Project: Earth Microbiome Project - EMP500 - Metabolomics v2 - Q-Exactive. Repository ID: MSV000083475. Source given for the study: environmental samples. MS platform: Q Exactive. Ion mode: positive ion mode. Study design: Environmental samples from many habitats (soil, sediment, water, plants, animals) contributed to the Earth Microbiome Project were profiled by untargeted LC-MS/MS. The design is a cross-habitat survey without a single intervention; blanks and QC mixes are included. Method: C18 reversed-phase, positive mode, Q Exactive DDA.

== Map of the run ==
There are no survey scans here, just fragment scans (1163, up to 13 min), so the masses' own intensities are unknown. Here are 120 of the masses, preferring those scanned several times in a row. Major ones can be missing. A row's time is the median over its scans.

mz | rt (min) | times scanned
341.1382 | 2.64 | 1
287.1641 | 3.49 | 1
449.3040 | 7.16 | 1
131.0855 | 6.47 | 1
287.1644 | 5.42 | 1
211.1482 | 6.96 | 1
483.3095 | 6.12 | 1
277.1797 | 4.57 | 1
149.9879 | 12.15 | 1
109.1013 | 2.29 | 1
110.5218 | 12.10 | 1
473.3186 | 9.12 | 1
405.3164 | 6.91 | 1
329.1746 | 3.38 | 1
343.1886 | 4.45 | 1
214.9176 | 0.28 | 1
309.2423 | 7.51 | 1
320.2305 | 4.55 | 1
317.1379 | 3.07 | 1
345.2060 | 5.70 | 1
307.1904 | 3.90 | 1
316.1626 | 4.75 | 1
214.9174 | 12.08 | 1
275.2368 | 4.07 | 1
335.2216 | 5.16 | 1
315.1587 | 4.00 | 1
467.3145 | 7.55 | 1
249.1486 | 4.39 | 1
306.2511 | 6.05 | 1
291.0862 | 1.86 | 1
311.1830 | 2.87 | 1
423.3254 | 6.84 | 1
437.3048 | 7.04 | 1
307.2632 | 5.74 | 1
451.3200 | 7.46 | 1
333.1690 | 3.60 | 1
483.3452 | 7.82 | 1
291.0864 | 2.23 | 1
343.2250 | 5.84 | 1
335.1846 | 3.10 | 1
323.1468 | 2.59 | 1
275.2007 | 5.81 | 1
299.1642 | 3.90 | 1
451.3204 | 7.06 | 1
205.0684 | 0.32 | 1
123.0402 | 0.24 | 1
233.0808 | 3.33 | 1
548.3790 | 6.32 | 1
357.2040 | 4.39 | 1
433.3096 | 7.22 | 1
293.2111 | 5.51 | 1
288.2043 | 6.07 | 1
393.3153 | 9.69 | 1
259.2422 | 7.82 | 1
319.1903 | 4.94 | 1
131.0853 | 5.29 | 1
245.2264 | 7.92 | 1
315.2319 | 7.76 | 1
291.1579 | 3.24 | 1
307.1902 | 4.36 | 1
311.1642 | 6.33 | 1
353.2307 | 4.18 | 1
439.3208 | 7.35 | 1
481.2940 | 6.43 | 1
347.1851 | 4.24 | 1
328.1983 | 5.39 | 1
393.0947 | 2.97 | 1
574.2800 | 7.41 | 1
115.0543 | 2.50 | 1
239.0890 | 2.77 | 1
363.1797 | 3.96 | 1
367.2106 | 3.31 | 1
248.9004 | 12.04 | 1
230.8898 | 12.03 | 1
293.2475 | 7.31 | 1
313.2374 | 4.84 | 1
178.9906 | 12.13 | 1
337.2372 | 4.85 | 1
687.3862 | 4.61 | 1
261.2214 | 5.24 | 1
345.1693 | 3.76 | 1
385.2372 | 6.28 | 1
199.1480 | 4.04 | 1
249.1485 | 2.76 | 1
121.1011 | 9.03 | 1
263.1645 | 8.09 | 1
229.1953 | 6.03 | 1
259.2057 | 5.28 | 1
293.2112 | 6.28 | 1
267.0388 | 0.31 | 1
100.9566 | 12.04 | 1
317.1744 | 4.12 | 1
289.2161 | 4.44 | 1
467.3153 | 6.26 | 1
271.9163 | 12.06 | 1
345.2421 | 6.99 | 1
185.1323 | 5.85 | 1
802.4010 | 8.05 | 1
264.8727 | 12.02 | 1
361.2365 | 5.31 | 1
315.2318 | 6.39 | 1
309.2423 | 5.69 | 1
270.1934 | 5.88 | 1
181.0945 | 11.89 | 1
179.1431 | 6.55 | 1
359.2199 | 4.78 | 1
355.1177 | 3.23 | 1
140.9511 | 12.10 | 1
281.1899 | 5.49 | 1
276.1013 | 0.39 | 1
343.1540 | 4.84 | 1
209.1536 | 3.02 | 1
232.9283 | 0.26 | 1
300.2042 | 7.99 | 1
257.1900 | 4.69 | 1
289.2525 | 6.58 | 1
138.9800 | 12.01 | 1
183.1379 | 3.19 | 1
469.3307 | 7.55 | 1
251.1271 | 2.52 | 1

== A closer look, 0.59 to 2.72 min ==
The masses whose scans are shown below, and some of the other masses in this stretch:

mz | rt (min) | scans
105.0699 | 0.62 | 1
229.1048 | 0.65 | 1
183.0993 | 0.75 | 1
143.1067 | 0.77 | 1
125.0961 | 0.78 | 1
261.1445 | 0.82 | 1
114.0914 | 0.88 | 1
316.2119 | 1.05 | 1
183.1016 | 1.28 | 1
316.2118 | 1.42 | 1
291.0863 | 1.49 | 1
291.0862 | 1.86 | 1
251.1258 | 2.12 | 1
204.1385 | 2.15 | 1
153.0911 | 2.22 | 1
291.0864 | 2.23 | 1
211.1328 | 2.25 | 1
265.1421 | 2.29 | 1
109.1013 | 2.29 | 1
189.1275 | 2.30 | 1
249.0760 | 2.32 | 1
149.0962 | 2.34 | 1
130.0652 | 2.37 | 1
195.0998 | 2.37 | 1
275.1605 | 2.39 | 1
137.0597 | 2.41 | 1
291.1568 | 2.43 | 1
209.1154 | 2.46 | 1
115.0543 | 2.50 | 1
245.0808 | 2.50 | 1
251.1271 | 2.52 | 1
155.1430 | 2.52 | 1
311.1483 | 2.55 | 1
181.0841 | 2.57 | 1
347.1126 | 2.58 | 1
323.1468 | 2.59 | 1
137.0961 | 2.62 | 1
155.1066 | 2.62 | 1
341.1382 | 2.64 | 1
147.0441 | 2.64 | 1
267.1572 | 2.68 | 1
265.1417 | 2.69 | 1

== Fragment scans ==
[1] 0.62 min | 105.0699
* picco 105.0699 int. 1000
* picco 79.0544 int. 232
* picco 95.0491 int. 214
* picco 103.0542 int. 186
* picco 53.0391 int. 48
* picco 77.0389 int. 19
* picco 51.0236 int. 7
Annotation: Composition C8H9+; not identified further.

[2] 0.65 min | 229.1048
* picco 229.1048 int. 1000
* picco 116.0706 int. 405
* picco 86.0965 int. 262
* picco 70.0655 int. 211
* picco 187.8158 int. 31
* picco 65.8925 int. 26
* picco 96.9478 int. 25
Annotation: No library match. No formula scored well. Low-mass fragments fit 86.0965 C5H12N+, 70.0655 C4H8N+.

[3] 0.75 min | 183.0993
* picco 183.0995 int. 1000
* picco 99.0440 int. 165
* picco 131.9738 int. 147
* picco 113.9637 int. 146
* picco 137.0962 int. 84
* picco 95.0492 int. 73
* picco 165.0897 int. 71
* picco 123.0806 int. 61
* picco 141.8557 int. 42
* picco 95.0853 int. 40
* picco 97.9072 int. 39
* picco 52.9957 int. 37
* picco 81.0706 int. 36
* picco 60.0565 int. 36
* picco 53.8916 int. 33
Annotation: Reads as inorganic or metal-containing ion. A better scan would help confirm this. Confidence 0.78.

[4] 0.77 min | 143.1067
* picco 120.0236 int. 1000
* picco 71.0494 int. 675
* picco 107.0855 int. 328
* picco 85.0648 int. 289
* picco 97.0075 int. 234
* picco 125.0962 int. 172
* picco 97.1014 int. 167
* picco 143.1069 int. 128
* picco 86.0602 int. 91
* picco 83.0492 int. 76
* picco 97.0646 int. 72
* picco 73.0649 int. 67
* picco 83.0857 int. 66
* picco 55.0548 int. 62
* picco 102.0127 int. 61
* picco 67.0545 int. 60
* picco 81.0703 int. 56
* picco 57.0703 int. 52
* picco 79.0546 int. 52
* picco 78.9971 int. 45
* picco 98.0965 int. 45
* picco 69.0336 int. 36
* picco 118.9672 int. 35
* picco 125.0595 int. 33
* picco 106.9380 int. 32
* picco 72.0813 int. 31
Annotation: Composition C8H15O2+; not identified further. Confidence 0.99.
Fragment ions: m/z 55.0548 C4H7+ | m/z 57.0703 C4H9+ | m/z 67.0545 C5H7+ | m/z 71.0494 C4H7O+ | m/z 73.0649 C4H9O+ | m/z 79.0546 C6H7+ | m/z 81.0703 C6H9+ | m/z 83.0492 C5H7O+ | m/z 83.0857 C6H11+ | m/z 85.0648 C5H9O+ | m/z 97.0646 C6H9O+ | m/z 97.1014 C7H13+ | m/z 107.0855 C8H11+ | m/z 125.0962 C8H13O+ | m/z 143.1069 C8H15O2+ (precursor)

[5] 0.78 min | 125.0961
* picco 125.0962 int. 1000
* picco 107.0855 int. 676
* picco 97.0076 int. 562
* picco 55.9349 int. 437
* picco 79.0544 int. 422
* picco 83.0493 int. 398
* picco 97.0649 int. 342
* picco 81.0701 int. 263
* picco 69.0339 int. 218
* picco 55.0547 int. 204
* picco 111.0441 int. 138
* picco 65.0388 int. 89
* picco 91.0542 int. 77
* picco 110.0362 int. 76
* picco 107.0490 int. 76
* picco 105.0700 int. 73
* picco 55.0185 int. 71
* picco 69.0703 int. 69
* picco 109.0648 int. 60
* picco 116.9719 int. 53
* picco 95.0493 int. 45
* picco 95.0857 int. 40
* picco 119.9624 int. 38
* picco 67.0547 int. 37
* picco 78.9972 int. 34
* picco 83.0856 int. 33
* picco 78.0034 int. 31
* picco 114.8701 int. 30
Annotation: Ion C8H13O+, likely [M+H]+ of C8H12O; structure open. Confidence 0.72.
Structure candidates for C8H12O [M+H]+, most likely first: 3,6-dimethylcyclohex-3-en-1-one, CC1=CCC(C)C(=O)C1, p=9% | 4,5-dimethylcyclohex-3-en-1-one, CC1=CCC(=O)CC1C, p=4% | 3,5-Dimethyl-2-cyclohexen-1-one, CC1=CC(=O)CC(C)C1, p=3% | other, p=84%
Fragment ions: m/z 55.0185 C3H3O+ | m/z 55.0547 C4H7+ | m/z 65.0388 C5H5+ | m/z 67.0547 C5H7+ | m/z 69.0339 C4H5O+ | m/z 69.0703 C5H9+ | m/z 79.0544 C6H7+ | m/z 81.0701 C6H9+ | m/z 83.0493 C5H7O+ | m/z 83.0856 C6H11+ | m/z 91.0542 C7H7+ | m/z 95.0493 C6H7O+ | m/z 95.0857 C7H11+ | m/z 97.0649 C6H9O+ | m/z 107.0855 C8H11+ | m/z 109.0648 C7H9O+ | m/z 125.0962 C8H13O+ (precursor)

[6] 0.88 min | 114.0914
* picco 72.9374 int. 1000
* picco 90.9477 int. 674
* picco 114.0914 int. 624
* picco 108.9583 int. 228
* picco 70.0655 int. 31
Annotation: Best ion formula, uncertain: C6H12NO+. Much of the strong signal is not assigned to this ion.

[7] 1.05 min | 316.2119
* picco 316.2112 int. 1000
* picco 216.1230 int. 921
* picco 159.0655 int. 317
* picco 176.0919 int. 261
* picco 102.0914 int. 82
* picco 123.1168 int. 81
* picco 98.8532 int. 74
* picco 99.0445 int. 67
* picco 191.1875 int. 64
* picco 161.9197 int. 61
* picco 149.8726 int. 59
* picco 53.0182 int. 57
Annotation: Tentatively COC(=O)CCC(=O)OCCN1C(C)(C)CC(O)CC1(C)C (C16H29NO5, [M+H]+). Confidence 0.63.
Structure candidates for C16H29NO5 [M+H]+, most likely first: COC(=O)CCC(=O)OCCN1C(C)(C)CC(O)CC1(C)C, p=63% | C=C(CC(=O)OC)OOCCN1C(C)(C)CC(O)CC1(C)C, p=6% | COC(=O)CCC(=O)OCCN1C(C)(C)CCC(O)C1(C)C, p=3% | other, p=28%
Fragment ions: m/z 99.0445 C5H7O2+ | m/z 102.0914 C5H12NO+ | m/z 123.1168 C9H15+ | m/z 159.0655 C7H11O4+ | m/z 176.0919 C7H14NO4+ | m/z 216.1230 C10H18NO4+ | m/z 316.2112 C16H30NO5+ (precursor)

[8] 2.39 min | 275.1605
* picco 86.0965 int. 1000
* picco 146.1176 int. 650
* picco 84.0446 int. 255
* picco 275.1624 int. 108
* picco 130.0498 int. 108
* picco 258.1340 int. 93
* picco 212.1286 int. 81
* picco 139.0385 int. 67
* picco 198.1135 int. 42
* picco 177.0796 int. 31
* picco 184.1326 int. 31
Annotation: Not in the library, but it fragments like gamma-Glutamylleucine (CC(C)CC(NC(=O)CCC(N)C(=O)O)C(=O)O) offset by +14.0157 = +CH2. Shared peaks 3, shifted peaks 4. Ion C12H23N2O5+, neutral C12H22N2O5. Reads as one more CH2 (methylated form or homolog).
Fragment ions: m/z 84.0446 C4H6NO+ | m/z 86.0965 C5H12N+ | m/z 130.0498 C5H8NO3+ | m/z 146.1176 C7H16NO2+ | m/z 184.1326 C10H18NO2+ | m/z 212.1286 C11H18NO3+ | m/z 258.1340 C12H20NO5+ | m/z 275.1624 C12H23N2O5+ (precursor)

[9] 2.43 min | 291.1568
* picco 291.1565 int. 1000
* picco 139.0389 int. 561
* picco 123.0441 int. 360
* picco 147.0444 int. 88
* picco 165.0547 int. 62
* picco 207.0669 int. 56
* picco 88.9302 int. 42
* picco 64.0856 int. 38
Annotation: Best ion formula, uncertain: C15H24NaO4+. Another ion of the same compound would help confirm this. Confidence 0.81.
Fragment ions: m/z 123.0441 C7H7O2+ | m/z 139.0389 C7H7O3+ | m/z 147.0444 C9H7O2+ | m/z 165.0547 C9H9O3+ | m/z 291.1565 C15H24NaO4+ (precursor)

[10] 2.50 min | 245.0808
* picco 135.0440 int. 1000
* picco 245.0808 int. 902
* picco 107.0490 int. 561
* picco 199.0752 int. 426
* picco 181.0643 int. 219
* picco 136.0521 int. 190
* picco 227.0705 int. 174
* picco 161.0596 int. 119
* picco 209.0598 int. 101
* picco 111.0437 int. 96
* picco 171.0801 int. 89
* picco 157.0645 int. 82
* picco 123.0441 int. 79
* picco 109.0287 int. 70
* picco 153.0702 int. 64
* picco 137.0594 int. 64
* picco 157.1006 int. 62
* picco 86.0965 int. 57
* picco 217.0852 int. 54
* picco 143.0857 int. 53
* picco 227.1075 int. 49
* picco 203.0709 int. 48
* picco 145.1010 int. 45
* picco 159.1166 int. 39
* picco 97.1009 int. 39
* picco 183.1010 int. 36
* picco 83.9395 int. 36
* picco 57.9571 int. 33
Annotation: C14H12O4, seen as [M+H]+. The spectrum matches piceatannol, Oc1cc(O)cc(C=Cc2ccc(O)c(O)c2)c1 (MSI level 2). Class: Stilbenes.
Fragment ions: m/z 107.0490 C7H7O+ | m/z 109.0287 C6H5O2+ | m/z 111.0437 C6H7O2+ | m/z 123.0441 C7H7O2+ | m/z 135.0440 C8H7O2+ | m/z 136.0521 C8H8O2+• | m/z 137.0594 C8H9O2+ | m/z 153.0702 C12H9+ | m/z 157.0645 C11H9O+ | m/z 161.0596 C10H9O2+ | m/z 171.0801 C12H11O+ | m/z 181.0643 C13H9O+ | m/z 199.0752 C13H11O2+ | m/z 203.0709 C12H11O3+ | m/z 209.0598 C14H9O2+ | m/z 217.0852 C13H13O3+ | m/z 227.0705 C14H11O3+ | m/z 245.0808 C14H13O4+ (precursor)

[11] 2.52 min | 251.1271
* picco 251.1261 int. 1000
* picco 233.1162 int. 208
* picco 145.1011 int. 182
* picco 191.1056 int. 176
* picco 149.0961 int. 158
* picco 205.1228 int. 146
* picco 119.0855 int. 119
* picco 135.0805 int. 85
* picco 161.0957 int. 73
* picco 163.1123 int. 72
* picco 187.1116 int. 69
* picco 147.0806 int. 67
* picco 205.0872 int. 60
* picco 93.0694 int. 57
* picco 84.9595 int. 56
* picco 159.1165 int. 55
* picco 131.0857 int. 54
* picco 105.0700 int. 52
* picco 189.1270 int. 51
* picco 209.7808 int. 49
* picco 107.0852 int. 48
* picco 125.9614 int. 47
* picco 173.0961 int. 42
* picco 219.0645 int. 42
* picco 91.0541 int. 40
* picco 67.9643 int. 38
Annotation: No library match. No formula scored well. Losses from the precursor: H2O to 233.1162, C2H4O2 to 191.1056, CH2O2 + H2O to 187.1116, C5H8O4 to 119.0855. Low-mass fragments fit 161.0957 C11H13O+, 149.0961 C10H13O+, 135.0805 C9H11O+, 119.0855 C9H11+, 107.0852 C8H11+, 105.0700 C8H9+, 93.0694 C7H9+, 91.0541 C7H7+.

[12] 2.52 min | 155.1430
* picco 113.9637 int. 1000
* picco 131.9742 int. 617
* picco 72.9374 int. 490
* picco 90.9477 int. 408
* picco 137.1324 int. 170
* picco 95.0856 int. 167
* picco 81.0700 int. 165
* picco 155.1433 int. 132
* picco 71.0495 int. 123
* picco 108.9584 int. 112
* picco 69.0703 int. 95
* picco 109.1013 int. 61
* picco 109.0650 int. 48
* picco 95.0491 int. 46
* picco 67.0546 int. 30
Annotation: Ion C10H19O+, likely [M+H]+ of C10H18O; structure open. Much of the strong signal is not assigned to this ion.

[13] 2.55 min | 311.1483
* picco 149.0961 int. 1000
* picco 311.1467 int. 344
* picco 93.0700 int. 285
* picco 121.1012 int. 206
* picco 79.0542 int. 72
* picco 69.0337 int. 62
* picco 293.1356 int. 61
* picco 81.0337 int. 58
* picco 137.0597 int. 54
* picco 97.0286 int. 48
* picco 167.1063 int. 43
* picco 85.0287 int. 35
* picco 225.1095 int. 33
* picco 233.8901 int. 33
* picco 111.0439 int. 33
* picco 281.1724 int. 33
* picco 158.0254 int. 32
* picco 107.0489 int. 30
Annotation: Composition C16H23O6+; not identified further. Confidence 1.00.
Structure candidates for C16H26O8 [M+H-2H2O]+, most likely first: CC(C)(O)C1CC=C(C(=O)OCC(O)C(O)C(O)C(O)C=O)CC1, p=9% | Eucalmaidin a, CC(C)(O)C1CC=C(C(=O)OCC2OC(O)C(O)C(O)C2O)CC1, p=5% | other, p=86%
Fragment ions: m/z 69.0337 C4H5O+ | m/z 79.0542 C6H7+ | m/z 81.0337 C5H5O+ | m/z 93.0700 C7H9+ | m/z 97.0286 C5H5O2+ | m/z 137.0597 C8H9O2+ | m/z 149.0961 C10H13O+ | m/z 167.1063 C10H15O2+ | m/z 311.1467 C16H23O6+ (precursor)

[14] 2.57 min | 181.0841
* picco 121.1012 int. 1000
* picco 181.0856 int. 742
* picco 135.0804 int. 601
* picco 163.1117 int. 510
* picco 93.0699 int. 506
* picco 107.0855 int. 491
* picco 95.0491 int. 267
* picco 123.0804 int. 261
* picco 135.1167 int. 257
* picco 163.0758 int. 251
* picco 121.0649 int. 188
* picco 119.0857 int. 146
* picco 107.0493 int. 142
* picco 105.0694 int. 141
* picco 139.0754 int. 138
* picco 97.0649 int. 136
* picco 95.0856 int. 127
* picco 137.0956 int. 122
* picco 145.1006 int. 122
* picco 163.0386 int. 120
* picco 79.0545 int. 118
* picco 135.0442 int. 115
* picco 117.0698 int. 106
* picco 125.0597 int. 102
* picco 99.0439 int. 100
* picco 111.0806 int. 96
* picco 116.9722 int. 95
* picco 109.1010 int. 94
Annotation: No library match. No formula scored well. Low-mass fragments fit 139.0754 C8H11O2+, 137.0956 C9H13O+, 135.0804 C9H11O+, 125.0597 C7H9O2+, 123.0804 C8H11O+, 121.0649 C8H9O+, 119.0857 C9H11+, 117.0698 C9H9+, 111.0806 C7H11O+, 109.1010 C8H13+, 107.0855 C8H11+, 107.0493 C7H7O+, 105.0694 C8H9+, 99.0439 C5H7O2+, 97.0649 C6H9O+, 95.0856 C7H11+, 95.0491 C6H7O+, 93.0699 C7H9+.

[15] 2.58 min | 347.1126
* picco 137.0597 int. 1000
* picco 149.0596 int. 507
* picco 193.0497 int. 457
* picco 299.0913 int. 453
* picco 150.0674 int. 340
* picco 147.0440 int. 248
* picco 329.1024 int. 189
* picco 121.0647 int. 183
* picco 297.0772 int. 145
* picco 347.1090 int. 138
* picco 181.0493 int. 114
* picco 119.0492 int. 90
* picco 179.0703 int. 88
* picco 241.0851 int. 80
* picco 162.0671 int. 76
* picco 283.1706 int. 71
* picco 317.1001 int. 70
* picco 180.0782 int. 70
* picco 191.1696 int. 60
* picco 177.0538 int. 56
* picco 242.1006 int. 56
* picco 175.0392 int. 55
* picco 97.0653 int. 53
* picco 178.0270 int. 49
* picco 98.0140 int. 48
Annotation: Composition C18H19O7+; not identified further. Confidence 1.00.
Structure candidates, most likely first: guaiacylglycerol-beta-vanillic acid ether, COc1cc(C(O)C(CO)Oc2ccc(C(=O)O)cc2OC)ccc1O as [M+H-H2O]+, p=27% | COc1cc(C2Oc3cc(C=O)cc(OC)c3OC2CO)ccc1O as [M+H]+, p=5% | COc1cc(C2Oc3c(OC)cc(C(=O)O)cc3C2CO)ccc1O as [M+H]+, p=5% | other, p=63%
Fragment ions: m/z 97.0653 C6H9O+ | m/z 119.0492 C8H7O+ | m/z 121.0647 C8H9O+ | m/z 137.0597 C8H9O2+ | m/z 147.0440 C9H7O2+ | m/z 149.0596 C9H9O2+ | m/z 150.0674 C9H10O2+• | m/z 175.0392 C10H7O3+ | m/z 177.0538 C10H9O3+ | m/z 179.0703 C10H11O3+ | m/z 181.0493 C9H9O4+ | m/z 193.0497 C10H9O4+ | m/z 241.0851 C15H13O3+ | m/z 299.0913 C17H15O5+ | m/z 329.1024 C18H17O6+ | m/z 347.1090 C18H19O7+ (precursor)

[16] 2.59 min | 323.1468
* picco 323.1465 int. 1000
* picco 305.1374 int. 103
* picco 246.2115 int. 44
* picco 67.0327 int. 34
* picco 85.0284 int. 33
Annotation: Best ion formula, uncertain: C15H24NaO6+.

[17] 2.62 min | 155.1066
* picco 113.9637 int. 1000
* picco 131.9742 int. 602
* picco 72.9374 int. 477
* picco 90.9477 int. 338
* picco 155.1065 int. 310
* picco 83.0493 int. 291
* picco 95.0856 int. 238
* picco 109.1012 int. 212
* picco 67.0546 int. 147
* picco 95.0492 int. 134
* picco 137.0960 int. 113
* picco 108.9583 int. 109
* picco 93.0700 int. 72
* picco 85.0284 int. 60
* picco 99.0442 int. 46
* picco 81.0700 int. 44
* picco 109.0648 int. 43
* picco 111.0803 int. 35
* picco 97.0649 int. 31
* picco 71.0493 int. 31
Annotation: Ion C9H15O2+, likely [M+H]+ of C9H14O2; structure open. Much of the strong signal is not assigned to this ion.

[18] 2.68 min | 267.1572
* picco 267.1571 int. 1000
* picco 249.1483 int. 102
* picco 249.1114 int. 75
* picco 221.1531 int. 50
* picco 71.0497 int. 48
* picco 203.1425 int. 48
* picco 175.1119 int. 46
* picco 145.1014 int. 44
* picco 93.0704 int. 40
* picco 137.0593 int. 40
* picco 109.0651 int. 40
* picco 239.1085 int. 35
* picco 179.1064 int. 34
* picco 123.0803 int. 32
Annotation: Best ion formula, uncertain: C13H24NaO4+. A better scan would help confirm this. Confidence 0.73.
Fragment ions: m/z 71.0497 C4H7O+ | m/z 93.0704 C7H9+ | m/z 109.0651 C7H9O+ | m/z 123.0803 C8H11O+ | m/z 137.0593 C8H9O2+ | m/z 175.1119 C12H15O+ | m/z 179.1064 C11H15O2+ | m/z 267.1571 C13H24NaO4+ (precursor)

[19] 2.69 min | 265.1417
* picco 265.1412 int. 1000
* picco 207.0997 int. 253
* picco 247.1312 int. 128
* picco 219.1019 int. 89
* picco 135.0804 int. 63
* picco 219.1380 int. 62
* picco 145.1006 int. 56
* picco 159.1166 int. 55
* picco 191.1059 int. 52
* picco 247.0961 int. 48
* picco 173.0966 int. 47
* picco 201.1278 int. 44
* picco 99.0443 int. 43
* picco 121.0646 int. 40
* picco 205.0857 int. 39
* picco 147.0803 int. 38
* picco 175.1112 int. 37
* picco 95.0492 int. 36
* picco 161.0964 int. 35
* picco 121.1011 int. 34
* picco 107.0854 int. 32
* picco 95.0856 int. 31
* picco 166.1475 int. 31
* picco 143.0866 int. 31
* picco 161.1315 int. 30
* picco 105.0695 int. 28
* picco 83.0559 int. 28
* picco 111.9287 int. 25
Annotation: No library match. No formula scored well. Losses from the precursor: H2O to 247.1312. Low-mass fragments fit 135.0804 C9H11O+, 121.0646 C8H9O+, 107.0854 C8H11+, 105.0695 C8H9+, 99.0443 C5H7O2+, 95.0856 C7H11+, 95.0492 C6H7O+.

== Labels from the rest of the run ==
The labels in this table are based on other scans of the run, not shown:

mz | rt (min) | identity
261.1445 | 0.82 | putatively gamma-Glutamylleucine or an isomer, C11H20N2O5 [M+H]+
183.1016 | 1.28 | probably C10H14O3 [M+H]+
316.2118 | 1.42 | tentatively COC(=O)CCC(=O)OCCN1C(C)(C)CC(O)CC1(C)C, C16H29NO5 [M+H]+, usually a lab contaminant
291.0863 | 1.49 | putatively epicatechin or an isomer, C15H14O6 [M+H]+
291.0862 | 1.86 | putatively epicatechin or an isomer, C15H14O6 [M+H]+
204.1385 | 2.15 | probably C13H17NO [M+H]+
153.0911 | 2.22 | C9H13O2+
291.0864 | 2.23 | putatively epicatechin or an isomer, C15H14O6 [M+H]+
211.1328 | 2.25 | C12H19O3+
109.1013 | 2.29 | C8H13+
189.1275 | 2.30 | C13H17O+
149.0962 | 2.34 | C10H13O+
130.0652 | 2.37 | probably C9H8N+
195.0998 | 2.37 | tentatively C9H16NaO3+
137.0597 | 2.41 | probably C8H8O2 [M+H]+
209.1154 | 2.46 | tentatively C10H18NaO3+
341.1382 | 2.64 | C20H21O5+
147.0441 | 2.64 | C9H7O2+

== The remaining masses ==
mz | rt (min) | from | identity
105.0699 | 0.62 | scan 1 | probably C8H9+
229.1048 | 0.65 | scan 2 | unlabelled
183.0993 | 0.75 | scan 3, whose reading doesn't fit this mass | unlabelled
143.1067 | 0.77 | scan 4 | C8H15O2+
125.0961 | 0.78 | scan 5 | probably C8H12O [M+H]+
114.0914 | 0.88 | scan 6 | tentatively C6H12NO+ (the spectrum may be mixed)
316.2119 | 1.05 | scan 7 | tentatively COC(=O)CCC(=O)OCCN1C(C)(C)CC(O)CC1(C)C, C16H29NO5 [M+H]+, usually a lab contaminant
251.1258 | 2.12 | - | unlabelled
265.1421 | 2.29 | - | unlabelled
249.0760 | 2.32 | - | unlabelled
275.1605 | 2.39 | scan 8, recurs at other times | C12H23N2O5+ (perhaps background, or a peak's tail)
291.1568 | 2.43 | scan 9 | tentatively C15H24NaO4+
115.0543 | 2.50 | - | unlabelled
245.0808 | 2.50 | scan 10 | putatively piceatannol, C14H12O4 [M+H]+
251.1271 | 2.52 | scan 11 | unlabelled
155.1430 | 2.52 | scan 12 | probably C10H18O [M+H]+ (the spectrum may be mixed)
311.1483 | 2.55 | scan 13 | C16H23O6+
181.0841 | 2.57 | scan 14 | unlabelled
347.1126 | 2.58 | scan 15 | C18H19O7+
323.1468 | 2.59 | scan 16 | tentatively C15H24NaO6+
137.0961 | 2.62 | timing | probably [M+H-H2O]+ of the molecule that gives 155.1066 (C9H14O2)
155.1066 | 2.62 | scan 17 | probably C9H14O2 [M+H]+ (the spectrum may be mixed)
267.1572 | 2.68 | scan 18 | tentatively C13H24NaO4+
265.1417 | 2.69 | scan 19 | unlabelled

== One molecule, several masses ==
- At 2.62 min, 2 masses probably come from one molecule, C9H14O2: 155.1066 [M+H]+ and 137.0961 [M+H-H2O]+.